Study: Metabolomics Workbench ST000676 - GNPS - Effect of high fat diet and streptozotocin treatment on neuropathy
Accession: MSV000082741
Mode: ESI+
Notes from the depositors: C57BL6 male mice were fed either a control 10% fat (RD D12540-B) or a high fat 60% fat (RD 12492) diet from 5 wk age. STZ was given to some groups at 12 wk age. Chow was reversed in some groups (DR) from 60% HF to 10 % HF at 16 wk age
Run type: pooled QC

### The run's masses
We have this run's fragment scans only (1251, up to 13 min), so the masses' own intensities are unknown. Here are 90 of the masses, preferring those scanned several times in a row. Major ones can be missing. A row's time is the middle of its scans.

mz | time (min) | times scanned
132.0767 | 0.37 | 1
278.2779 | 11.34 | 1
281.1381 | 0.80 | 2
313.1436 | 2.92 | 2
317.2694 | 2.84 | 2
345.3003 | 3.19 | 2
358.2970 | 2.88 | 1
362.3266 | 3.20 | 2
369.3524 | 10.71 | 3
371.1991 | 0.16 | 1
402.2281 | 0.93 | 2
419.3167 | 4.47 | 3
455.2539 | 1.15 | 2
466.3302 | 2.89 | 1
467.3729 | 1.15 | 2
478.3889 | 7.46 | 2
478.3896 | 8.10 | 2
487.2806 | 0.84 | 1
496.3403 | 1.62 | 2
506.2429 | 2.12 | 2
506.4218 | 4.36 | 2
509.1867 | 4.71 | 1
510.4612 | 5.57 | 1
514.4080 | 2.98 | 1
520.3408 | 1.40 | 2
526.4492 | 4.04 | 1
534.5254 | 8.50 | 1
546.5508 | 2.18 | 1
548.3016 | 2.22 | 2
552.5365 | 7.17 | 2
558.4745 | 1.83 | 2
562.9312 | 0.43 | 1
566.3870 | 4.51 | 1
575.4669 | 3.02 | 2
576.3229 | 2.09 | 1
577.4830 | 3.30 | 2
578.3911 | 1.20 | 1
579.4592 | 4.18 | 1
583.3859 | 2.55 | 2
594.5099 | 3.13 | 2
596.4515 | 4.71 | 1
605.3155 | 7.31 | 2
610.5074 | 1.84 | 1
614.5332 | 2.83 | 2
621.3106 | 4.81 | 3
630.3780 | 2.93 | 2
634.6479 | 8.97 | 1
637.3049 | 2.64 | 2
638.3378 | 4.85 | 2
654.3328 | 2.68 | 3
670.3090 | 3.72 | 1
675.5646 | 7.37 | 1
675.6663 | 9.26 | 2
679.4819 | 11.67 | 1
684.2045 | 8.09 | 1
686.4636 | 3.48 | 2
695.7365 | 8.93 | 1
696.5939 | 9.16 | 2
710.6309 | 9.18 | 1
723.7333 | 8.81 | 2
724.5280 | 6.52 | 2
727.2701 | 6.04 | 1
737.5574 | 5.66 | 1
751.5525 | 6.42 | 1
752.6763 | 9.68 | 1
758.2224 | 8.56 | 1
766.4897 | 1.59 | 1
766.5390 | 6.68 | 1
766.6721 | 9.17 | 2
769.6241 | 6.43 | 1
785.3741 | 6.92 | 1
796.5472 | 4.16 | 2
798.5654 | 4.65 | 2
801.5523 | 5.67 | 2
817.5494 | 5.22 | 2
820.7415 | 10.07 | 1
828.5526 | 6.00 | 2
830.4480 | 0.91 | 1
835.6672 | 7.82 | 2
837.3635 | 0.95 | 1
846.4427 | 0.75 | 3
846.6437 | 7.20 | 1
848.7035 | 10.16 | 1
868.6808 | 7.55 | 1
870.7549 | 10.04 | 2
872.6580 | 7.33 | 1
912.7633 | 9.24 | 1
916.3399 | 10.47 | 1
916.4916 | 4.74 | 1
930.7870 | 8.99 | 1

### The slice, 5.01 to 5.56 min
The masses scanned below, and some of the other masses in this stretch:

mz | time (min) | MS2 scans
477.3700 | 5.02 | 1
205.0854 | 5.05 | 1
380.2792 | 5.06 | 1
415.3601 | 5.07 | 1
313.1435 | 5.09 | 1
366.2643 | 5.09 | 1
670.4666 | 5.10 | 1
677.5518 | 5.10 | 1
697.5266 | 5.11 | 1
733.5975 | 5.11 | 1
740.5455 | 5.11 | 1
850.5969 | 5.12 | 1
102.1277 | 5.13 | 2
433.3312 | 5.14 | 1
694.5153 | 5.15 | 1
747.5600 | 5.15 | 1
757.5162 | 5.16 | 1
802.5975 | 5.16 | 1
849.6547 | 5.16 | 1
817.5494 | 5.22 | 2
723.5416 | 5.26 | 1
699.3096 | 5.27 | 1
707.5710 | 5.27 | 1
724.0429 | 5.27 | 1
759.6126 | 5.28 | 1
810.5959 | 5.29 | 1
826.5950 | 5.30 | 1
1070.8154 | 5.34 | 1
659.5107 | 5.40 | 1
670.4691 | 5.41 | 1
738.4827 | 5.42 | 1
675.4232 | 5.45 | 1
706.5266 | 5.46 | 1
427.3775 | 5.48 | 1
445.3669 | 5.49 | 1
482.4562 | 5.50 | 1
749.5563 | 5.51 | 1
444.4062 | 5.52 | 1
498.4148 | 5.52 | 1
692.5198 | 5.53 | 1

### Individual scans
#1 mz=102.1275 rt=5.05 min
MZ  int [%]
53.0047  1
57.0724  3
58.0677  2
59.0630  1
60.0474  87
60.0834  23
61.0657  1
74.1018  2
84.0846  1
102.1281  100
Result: Best ion formula, uncertain: C6H16N+.

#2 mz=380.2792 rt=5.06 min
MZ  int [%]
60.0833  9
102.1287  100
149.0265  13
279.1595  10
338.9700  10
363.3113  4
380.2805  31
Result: Ranked ion formulas (unconfirmed): C22H38NO4+ 0.54. The first would be C22H37NO4 as [M+H]+. Assuming C22H38NO4+: fragment formulas: 279.1595 C16H23O4+, 102.1287 C6H16N+.

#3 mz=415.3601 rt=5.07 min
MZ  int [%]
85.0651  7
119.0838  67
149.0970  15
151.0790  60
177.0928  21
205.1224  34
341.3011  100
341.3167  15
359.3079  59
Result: Low-mass fragments fit 149.0970 C10H13O+, 85.0651 C5H9O+.

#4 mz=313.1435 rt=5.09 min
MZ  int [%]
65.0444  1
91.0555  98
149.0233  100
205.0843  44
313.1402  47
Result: Ion formula C19H21O4+; adduct and structure open. This scan alone may not settle the call.

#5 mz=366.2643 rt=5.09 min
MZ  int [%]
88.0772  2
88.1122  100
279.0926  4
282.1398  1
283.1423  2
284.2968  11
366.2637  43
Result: Best ion formula, uncertain: C21H36NO4+. (p = 0.85).
Peak assignments:
88.1122 C5H14N+
366.2637 precursor

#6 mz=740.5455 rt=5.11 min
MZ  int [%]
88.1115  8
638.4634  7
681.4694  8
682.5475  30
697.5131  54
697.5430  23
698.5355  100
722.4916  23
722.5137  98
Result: Precursor loses C2H2O to 698.5355. Low-mass fragments fit 88.1115 C5H14N+.

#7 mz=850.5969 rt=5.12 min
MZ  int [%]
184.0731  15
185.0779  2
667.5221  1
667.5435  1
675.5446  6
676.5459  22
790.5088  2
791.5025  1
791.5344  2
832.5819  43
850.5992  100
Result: Probably PC 40:6;O, C48H84NO9P, as [M+H]+. This scan alone may not settle the call. (p = 0.78).
Peak assignments:
184.0731 C5H15NO4P+
676.5459 C41H75NO4P+
832.5819 C48H83NO8P+ (H2O lost)
850.5992 precursor

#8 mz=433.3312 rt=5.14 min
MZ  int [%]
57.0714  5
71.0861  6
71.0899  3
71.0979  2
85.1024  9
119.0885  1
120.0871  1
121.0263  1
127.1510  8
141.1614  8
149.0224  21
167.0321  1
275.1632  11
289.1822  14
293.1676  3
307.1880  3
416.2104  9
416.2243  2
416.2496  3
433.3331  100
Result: Ion formula C27H45O4+; adduct and structure open. This scan alone may not settle the call.

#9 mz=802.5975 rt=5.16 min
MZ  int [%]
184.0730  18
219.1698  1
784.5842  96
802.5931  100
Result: Likely formula C44H84NO9P ([M+H]+, ion C44H85NO9P+). (p = 0.80).
Peak assignments:
184.0730 C5H15NO4P+
784.5842 C44H83NO8P+ (H2O lost)
802.5931 precursor

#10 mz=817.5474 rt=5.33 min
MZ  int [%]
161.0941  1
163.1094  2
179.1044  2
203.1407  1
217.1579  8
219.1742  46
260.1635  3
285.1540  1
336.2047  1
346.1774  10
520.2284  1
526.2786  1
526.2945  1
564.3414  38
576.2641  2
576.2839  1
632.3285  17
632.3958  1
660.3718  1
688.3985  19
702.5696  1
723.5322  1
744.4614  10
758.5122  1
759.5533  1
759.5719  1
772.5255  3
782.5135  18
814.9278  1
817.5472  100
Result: Likely formula C48H69N3O7 ([M+NH4]+, ion C48H73N4O7+). (p = 0.74). Likely class: Benzene and substituted derivatives.
Structure candidates for C48H69N3O7 [M+NH4]+, most likely first:
CC(C)(C)c1cc(Cn2c(=O)n(Cc3cc(C(C)(C)C)c(O)c(C(C)(C)C)c3)c(=O)n(C(O)c3cc(C(C)(C)C)c(O)c(C(C)(C)C)c3)c2=O)cc(C(C)(C)C)c1O (in silico): 0.12
CC(C)(C)c1cc(Cn2c(=O)n(Cc3cc(C(C)(C)C)c(O)c(C(C)(C)C)c3)c(=O)n(Cc3cc(C(C)(C)C)c(O)c(C(C)(C)CO)c3)c2=O)cc(C(C)(C)C)c1O (in silico): 0.04
none of these: 0.84
Peak assignments:
217.1579 C15H21O+
219.1742 C15H23O+
346.1774 C18H24N3O4+
564.3414 C33H46N3O5+
688.3985 C40H54N3O7+
744.4614 C44H62N3O7+ (C4H11N lost)
772.5255 C47H70N3O6+ (CH3NO lost)
782.5135 C48H68N3O6+ (H2O + NH3 lost)
817.5472 precursor

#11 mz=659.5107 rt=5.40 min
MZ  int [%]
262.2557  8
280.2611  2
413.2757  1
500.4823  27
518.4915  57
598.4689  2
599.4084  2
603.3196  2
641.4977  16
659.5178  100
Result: Precursor loses H2O to 641.4977, C2H8NO4P to 518.4915.

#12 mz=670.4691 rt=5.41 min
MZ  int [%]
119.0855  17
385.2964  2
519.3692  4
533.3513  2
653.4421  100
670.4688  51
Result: Best ion formula, uncertain: C40H64NO7+. (p = 0.87).
Peak assignments:
119.0855 C9H11+
519.3692 C31H51O6+
653.4421 C40H61O7+ (NH3 lost)
670.4688 precursor

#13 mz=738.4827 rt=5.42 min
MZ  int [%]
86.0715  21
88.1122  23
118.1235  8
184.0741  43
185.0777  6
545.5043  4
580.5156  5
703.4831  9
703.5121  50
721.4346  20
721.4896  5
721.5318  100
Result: Low-mass fragments fit 118.1235 C6H16NO+, 88.1122 C5H14N+.

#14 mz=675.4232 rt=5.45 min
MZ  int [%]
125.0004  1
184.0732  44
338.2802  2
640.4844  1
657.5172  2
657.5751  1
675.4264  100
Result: Ranked ion formulas (unconfirmed): C40H60NaO7+ 0.11.

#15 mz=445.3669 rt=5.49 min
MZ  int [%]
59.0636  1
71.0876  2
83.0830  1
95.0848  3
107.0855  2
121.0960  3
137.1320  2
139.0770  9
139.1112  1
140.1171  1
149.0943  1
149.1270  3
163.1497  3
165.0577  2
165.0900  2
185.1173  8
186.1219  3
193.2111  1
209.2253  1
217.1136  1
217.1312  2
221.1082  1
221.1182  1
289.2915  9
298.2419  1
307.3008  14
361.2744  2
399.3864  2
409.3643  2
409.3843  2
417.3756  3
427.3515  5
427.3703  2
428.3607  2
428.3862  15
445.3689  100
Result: Low-mass fragments fit 137.1320 C10H17+, 107.0855 C8H11+, 95.0848 C7H11+.

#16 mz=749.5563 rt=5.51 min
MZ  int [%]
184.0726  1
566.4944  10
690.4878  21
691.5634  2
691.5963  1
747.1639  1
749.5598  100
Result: Best ion formula, uncertain: C41H79N2NaO6P+. Another ion of the same compound would help confirm this.

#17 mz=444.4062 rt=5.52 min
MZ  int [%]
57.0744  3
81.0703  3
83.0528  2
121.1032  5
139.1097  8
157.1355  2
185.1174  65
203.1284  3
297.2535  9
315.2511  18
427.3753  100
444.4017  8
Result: Best ion formula, uncertain: C26H54NO4+. Another ion of the same compound would help confirm this.

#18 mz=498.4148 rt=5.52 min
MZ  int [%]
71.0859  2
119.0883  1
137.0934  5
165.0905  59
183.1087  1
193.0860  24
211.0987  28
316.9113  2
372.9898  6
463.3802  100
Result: Ranked ion formulas (unconfirmed): C29H56NO5+ 0.74. Assuming C29H56NO5+: peaks explained: 463.3802 C29H51O4+, 193.0860 C11H13O3+, 165.0905 C10H13O2+.

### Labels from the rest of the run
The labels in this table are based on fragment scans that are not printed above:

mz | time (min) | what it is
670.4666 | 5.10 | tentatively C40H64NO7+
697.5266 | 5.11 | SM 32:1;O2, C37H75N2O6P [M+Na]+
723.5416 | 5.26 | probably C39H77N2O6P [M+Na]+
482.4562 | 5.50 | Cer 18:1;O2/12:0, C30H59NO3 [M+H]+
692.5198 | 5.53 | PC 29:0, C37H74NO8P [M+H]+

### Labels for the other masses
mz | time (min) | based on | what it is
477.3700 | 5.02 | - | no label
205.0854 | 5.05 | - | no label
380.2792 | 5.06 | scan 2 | no label
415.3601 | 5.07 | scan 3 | no label
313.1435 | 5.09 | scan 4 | probably C19H21O4+
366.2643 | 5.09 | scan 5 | tentatively C21H36NO4+
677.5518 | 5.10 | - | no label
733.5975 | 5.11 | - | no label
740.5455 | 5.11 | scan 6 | no label
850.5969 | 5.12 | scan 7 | likely PC 40:6;O, C48H84NO9P [M+H]+
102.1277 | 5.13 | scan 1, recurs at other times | tentatively C6H16N+ (perhaps background, or a peak's tail)
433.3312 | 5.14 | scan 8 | probably C27H45O4+
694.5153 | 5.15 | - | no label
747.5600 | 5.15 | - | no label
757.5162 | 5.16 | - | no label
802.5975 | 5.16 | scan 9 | probably C44H84NO9P [M+H]+
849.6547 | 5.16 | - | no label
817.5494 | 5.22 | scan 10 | probably C48H69N3O7 [M+NH4]+
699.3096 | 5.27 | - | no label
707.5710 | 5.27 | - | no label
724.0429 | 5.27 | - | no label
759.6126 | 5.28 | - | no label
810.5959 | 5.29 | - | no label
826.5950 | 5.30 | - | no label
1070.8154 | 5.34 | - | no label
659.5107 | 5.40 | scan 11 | no label
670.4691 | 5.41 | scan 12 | tentatively C40H64NO7+
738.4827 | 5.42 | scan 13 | no label
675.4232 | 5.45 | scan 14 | no label
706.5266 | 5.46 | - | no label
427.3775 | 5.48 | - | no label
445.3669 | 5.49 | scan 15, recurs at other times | no label (perhaps background, or a peak's tail)
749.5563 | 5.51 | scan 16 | tentatively C41H79N2NaO6P+
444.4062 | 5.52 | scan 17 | tentatively C26H54NO4+
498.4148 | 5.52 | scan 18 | no label